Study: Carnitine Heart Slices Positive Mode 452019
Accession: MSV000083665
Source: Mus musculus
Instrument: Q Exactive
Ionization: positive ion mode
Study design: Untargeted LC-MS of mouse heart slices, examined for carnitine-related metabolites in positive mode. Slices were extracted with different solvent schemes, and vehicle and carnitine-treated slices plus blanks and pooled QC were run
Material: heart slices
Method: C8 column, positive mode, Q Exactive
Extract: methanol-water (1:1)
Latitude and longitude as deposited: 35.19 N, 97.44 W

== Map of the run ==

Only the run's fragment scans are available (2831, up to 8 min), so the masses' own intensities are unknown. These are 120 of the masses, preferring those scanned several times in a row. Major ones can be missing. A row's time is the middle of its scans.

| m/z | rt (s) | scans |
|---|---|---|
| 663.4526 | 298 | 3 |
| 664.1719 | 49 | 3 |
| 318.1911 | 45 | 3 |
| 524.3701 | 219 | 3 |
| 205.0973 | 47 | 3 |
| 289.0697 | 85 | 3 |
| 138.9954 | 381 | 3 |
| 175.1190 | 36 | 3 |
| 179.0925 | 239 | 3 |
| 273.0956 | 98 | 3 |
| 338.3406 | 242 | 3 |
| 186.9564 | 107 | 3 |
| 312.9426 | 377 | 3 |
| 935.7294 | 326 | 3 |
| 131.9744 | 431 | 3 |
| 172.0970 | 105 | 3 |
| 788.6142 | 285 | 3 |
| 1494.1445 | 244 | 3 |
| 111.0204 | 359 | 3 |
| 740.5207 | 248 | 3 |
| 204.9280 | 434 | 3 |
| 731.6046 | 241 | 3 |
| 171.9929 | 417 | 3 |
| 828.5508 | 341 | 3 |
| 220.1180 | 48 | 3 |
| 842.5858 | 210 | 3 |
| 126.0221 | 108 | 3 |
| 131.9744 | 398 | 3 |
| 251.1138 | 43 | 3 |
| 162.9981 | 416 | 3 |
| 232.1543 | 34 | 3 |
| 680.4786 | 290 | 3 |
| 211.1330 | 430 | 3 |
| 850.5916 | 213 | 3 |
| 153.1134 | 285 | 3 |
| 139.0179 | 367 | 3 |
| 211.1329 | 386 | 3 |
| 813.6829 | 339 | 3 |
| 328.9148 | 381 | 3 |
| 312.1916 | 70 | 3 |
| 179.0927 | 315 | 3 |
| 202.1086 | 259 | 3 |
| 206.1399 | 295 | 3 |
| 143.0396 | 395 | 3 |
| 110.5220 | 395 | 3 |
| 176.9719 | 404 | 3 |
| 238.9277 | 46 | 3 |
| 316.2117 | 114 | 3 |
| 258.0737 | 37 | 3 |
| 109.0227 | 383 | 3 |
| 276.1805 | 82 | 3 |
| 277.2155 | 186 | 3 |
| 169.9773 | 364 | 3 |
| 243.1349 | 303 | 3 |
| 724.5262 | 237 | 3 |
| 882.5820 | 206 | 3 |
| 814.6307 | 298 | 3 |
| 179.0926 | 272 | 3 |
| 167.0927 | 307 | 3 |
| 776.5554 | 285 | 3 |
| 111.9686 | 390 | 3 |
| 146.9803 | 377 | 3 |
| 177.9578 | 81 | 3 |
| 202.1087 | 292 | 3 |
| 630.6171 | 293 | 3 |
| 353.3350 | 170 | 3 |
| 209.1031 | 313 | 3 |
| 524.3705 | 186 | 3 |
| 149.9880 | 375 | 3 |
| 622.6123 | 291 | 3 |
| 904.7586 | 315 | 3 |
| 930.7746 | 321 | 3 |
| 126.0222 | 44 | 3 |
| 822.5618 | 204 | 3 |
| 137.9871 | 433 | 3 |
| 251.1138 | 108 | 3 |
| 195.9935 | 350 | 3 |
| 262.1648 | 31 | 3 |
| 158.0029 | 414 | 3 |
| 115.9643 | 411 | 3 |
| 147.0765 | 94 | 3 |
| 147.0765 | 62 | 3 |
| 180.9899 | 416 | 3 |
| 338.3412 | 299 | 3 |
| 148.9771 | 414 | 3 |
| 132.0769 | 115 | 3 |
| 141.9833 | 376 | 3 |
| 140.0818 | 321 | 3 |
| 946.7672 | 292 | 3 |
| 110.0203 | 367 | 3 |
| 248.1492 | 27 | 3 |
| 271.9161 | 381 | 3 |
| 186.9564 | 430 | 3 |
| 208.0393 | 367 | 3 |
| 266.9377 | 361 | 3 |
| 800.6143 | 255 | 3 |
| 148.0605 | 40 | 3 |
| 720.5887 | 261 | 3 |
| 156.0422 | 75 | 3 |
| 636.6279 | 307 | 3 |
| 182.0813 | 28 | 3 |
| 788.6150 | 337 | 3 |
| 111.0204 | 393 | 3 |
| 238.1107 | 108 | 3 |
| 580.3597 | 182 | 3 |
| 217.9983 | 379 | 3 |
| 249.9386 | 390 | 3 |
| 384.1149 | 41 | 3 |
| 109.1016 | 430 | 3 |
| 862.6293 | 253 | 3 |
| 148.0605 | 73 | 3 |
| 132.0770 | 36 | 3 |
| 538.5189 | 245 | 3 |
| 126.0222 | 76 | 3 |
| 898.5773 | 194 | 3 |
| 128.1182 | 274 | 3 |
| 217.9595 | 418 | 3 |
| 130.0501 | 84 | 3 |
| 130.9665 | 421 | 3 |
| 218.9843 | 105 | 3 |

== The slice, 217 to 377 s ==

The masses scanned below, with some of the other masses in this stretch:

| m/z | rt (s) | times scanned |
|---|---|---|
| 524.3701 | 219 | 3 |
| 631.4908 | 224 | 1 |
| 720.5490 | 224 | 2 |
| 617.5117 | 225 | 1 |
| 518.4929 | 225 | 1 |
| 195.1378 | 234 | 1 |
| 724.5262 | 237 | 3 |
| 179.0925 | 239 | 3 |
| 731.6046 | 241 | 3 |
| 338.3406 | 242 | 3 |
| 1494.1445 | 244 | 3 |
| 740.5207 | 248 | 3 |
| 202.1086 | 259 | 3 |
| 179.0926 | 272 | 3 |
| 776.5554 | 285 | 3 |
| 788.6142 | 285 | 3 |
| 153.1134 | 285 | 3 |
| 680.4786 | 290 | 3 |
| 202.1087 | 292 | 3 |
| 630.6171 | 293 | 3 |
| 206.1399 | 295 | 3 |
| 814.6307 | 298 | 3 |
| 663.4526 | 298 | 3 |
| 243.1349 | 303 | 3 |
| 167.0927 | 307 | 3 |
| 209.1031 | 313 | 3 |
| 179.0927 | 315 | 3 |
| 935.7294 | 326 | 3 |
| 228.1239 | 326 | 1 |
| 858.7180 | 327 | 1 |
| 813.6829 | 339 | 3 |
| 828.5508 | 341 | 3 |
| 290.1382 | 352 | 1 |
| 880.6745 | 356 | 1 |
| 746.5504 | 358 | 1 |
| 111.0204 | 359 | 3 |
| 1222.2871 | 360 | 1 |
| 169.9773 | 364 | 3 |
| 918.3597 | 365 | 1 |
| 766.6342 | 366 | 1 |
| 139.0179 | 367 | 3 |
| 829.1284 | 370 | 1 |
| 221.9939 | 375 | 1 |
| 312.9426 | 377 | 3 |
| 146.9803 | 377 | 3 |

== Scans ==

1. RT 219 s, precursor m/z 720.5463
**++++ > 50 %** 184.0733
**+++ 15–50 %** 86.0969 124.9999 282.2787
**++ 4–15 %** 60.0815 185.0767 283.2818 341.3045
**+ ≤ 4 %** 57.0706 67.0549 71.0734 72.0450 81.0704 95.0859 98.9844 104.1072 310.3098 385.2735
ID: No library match. No formula scored well. Low-mass fragments fit 86.0969 C5H12N+, 60.0815 C3H10N+.

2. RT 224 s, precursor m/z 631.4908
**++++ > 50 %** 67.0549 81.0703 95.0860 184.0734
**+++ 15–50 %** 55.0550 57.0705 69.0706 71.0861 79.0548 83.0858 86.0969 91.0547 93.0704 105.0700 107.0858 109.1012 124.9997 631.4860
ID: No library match. No formula scored well. Low-mass fragments fit 95.0860 C7H11+, 91.0547 C7H7+, 81.0703 C6H9+, 79.0548 C6H7+, 67.0549 C5H7+. Commonly read as 91.0547 (benzyl or tropylium), though other structures fit.

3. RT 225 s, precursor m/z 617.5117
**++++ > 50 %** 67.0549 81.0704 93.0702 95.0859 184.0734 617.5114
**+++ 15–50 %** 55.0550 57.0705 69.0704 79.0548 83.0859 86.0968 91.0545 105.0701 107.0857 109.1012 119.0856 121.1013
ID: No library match. Candidate ion formulas, none certain: C34H69N2O7+ 0.17. Low-mass fragments fit 95.0859 C7H11+, 93.0702 C7H9+, 81.0704 C6H9+, 67.0549 C5H7+, 55.0550 C4H7+.

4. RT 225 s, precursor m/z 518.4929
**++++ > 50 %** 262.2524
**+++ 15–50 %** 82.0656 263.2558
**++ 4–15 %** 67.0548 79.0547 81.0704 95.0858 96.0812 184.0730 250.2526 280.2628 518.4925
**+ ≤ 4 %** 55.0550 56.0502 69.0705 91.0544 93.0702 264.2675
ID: Assigned ions: 262.2524 C18H32N+, 250.2526 C17H32N+, 82.0656 C5H8N+, 67.0548 C5H7+. Tentatively the lipid Cer 34:2;O2 (C34H65NO3, [M+H-H2O]+). Estimated probability 0.60.

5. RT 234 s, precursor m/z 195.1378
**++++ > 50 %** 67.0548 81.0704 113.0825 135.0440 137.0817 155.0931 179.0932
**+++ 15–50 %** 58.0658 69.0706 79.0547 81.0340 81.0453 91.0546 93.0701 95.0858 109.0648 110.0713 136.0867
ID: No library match. No formula scored well. Low-mass fragments fit 136.0867 C7H10N3+, 93.0701 C7H9+, 81.0704 C6H9+, 79.0547 C6H7+, 67.0548 C5H7+.

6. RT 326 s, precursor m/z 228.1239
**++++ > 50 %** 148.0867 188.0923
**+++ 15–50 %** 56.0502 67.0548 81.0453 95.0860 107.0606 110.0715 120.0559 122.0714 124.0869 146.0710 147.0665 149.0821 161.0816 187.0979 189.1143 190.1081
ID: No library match. No formula scored well. Low-mass fragments fit 148.0867 C8H10N3+, 122.0714 C6H8N3+, 110.0715 C5H8N3+, 107.0606 C6H7N2+, 67.0548 C5H7+. Commonly read as 110.0715 (histidine immonium), though other structures fit.

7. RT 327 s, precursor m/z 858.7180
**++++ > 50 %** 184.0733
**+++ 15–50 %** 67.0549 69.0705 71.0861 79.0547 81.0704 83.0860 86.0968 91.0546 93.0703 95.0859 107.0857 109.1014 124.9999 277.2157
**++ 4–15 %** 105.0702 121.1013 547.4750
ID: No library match. No formula scored well. Low-mass fragments fit 95.0859 C7H11+, 93.0703 C7H9+, 86.0968 C5H12N+, 81.0704 C6H9+, 67.0549 C5H7+.

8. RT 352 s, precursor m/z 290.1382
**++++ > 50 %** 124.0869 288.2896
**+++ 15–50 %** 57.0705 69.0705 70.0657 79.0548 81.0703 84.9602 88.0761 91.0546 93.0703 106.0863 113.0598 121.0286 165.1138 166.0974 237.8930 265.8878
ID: Ion formula probably C16H20NO4+. Estimated probability 0.84.

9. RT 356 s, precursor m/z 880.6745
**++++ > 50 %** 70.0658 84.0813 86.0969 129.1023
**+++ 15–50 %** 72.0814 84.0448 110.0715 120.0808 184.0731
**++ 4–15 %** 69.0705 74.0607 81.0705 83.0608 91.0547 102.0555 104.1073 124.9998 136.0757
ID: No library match. No formula scored well. Low-mass fragments fit 120.0808 C8H10N+, 86.0969 C5H12N+, 84.0813 C5H10N+, 72.0814 C4H10N+, 70.0658 C4H8N+. Commonly read as 120.0808 (phenylalanine immonium), 84.0813 (lysine or pipecolate immonium), 70.0658 (proline immonium), though other structures fit.

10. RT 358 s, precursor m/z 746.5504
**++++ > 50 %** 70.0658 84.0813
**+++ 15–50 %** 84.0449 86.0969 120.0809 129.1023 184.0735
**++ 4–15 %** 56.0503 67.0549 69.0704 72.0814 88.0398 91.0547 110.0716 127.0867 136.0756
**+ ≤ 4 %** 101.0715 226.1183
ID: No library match. No formula scored well. Low-mass fragments fit 120.0809 C8H10N+, 86.0969 C5H12N+, 84.0813 C5H10N+, 84.0449 C4H6NO+, 70.0658 C4H8N+. Commonly read as 120.0809 (phenylalanine immonium), 84.0813 (lysine or pipecolate immonium), 84.0449 (glutamate or glutamine fragment), though other structures fit.

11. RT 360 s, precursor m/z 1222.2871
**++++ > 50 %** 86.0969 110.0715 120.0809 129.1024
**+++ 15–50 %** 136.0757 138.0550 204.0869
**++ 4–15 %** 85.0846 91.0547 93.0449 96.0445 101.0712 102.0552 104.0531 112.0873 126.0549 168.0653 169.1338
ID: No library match. No formula scored well. Low-mass fragments fit 120.0809 C8H10N+, 110.0715 C5H8N3+, 102.0552 C4H8NO2+, 91.0547 C7H7+, 86.0969 C5H12N+. Commonly read as 120.0809 (phenylalanine immonium), 110.0715 (histidine immonium), though other structures fit.

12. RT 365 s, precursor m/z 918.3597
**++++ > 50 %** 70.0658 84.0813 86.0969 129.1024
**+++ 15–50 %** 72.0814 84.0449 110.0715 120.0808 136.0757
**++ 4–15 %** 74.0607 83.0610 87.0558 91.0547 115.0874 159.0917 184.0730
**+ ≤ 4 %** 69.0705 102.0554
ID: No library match. No formula scored well. Low-mass fragments fit 110.0715 C5H8N3+, 86.0969 C5H12N+, 84.0813 C5H10N+, 84.0449 C4H6NO+, 70.0658 C4H8N+. Commonly read as 110.0715 (histidine immonium), 84.0813 (lysine or pipecolate immonium), 84.0449 (glutamate or glutamine fragment), though other structures fit.

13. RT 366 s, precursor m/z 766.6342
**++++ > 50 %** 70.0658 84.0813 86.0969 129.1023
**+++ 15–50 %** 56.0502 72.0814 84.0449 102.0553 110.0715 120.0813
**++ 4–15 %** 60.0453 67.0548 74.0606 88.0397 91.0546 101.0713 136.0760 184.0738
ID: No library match. No formula scored well. Low-mass fragments fit 86.0969 C5H12N+, 84.0813 C5H10N+, 84.0449 C4H6NO+, 72.0814 C4H10N+, 70.0658 C4H8N+. Commonly read as 84.0813 (lysine or pipecolate immonium), 84.0449 (glutamate or glutamine fragment), 70.0658 (proline immonium), though other structures fit.

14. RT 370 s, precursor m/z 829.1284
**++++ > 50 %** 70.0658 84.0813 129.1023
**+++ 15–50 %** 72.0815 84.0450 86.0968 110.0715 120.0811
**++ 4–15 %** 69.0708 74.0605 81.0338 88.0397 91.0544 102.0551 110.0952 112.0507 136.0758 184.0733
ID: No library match. No formula scored well. Low-mass fragments fit 120.0811 C8H10N+, 86.0968 C5H12N+, 84.0813 C5H10N+, 84.0450 C4H6NO+, 70.0658 C4H8N+. Commonly read as 120.0811 (phenylalanine immonium), 84.0813 (lysine or pipecolate immonium), 84.0450 (glutamate or glutamine fragment), though other structures fit.

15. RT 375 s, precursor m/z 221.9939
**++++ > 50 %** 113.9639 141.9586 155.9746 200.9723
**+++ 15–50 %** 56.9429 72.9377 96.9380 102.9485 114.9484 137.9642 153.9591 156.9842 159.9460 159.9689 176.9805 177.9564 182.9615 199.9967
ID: Reads as inorganic or metal-containing ion. Estimated probability 0.80.

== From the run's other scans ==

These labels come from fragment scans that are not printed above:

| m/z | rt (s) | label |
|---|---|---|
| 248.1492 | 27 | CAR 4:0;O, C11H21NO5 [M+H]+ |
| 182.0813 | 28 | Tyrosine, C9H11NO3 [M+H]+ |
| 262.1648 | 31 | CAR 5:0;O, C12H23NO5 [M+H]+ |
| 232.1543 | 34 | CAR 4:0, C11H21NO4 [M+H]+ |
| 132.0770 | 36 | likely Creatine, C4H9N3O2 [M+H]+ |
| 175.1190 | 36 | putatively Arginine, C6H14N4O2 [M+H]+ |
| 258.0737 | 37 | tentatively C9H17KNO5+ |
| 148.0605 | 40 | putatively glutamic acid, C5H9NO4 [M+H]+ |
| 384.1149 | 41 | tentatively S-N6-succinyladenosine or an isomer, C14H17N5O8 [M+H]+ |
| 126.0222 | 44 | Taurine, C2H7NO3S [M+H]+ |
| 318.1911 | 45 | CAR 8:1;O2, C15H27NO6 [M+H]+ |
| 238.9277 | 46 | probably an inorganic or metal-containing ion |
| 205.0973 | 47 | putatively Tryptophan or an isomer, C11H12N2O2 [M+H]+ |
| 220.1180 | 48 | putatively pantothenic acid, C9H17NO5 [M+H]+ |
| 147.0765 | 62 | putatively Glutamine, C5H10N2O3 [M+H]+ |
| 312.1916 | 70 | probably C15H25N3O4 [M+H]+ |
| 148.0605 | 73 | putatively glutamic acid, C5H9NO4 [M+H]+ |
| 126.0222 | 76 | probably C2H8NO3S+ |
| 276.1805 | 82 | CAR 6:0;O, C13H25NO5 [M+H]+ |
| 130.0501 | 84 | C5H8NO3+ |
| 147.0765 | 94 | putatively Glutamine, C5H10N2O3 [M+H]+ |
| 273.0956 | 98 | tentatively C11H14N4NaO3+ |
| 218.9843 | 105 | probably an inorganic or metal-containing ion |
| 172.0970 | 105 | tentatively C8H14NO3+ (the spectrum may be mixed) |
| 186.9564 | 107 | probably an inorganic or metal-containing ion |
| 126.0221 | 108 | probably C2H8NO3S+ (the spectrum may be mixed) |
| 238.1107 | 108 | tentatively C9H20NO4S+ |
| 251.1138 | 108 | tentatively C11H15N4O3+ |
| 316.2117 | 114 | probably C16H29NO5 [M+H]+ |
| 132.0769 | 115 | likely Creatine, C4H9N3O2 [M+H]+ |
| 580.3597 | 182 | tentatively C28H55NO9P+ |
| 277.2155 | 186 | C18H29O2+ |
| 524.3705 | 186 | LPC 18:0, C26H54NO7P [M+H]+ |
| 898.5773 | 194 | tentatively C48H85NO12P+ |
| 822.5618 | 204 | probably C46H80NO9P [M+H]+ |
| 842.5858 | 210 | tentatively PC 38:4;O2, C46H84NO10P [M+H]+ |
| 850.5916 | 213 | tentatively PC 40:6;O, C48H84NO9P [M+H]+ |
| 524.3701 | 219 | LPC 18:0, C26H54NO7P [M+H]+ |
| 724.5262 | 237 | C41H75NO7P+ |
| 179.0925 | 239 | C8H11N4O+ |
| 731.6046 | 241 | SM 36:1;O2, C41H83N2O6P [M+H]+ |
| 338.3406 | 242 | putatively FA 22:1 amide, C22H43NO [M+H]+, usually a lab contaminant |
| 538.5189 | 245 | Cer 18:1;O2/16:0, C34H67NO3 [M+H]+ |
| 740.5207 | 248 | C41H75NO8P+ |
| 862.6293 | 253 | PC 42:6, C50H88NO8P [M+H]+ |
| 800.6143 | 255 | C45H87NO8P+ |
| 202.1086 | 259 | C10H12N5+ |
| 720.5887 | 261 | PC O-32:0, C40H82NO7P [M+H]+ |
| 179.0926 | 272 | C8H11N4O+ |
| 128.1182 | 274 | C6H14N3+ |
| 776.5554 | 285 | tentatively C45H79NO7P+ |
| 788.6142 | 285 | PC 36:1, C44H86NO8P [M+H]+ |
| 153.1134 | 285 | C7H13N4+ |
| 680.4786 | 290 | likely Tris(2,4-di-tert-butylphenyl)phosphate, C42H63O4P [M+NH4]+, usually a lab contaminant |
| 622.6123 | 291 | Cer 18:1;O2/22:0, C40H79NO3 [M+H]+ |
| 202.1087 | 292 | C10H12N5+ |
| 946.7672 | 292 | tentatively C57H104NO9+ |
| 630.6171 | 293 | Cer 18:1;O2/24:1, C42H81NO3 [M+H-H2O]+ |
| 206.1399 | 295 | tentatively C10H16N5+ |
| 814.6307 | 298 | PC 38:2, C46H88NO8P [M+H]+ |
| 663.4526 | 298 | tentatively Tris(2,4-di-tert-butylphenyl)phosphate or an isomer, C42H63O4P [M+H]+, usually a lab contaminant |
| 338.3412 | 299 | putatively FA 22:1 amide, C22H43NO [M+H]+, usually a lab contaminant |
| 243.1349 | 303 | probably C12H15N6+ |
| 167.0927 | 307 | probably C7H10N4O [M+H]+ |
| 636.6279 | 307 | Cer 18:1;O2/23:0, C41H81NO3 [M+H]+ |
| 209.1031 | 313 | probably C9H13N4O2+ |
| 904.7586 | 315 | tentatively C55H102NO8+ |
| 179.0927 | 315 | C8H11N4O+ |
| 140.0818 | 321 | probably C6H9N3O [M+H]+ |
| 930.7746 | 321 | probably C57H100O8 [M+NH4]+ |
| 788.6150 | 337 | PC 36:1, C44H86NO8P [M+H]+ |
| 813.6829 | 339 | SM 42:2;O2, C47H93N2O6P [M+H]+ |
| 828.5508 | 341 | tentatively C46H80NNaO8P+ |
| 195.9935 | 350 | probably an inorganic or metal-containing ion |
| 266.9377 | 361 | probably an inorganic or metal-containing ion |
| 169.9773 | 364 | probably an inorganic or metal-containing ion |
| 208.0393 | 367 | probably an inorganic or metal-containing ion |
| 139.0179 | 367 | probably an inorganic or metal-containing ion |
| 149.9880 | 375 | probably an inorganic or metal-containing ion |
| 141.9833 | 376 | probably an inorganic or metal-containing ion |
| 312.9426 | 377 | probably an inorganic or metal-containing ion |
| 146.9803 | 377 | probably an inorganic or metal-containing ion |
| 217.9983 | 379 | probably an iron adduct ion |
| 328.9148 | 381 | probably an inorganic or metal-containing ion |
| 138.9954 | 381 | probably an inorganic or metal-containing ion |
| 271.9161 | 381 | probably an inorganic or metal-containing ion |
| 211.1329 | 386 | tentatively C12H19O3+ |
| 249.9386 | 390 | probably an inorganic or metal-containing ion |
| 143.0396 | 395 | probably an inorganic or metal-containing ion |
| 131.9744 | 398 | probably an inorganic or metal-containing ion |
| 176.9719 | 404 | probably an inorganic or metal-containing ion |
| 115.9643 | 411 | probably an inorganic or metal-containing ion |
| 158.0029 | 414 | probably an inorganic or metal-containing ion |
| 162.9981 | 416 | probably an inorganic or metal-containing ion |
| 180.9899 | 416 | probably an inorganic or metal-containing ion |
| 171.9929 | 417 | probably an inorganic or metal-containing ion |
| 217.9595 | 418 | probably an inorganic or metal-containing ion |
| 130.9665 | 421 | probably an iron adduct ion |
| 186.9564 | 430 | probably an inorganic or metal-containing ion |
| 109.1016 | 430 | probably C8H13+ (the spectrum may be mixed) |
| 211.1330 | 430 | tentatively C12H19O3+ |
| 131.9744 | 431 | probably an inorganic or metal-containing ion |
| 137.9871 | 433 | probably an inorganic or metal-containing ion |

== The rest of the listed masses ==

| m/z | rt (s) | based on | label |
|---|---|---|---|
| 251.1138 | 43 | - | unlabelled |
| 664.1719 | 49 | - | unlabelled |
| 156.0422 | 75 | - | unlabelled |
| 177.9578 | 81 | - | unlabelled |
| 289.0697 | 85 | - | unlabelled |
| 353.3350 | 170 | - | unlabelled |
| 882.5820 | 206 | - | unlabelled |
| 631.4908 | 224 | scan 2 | unlabelled |
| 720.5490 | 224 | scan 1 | unlabelled |
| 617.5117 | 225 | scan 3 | unlabelled |
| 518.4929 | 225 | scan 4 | tentatively Cer 34:2;O2, C34H65NO3 [M+H-H2O]+ |
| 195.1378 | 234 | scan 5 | unlabelled |
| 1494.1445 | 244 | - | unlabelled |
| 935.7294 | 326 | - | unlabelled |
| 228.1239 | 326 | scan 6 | unlabelled |
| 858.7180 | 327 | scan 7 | unlabelled |
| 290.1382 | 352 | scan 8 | tentatively C16H20NO4+ |
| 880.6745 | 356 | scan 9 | unlabelled |
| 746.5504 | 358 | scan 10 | unlabelled |
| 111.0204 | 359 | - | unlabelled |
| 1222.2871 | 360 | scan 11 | unlabelled |
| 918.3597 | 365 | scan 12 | unlabelled |
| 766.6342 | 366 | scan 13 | unlabelled |
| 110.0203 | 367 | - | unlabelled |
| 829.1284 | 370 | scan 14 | unlabelled |
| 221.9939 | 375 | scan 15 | probably an inorganic or metal-containing ion |
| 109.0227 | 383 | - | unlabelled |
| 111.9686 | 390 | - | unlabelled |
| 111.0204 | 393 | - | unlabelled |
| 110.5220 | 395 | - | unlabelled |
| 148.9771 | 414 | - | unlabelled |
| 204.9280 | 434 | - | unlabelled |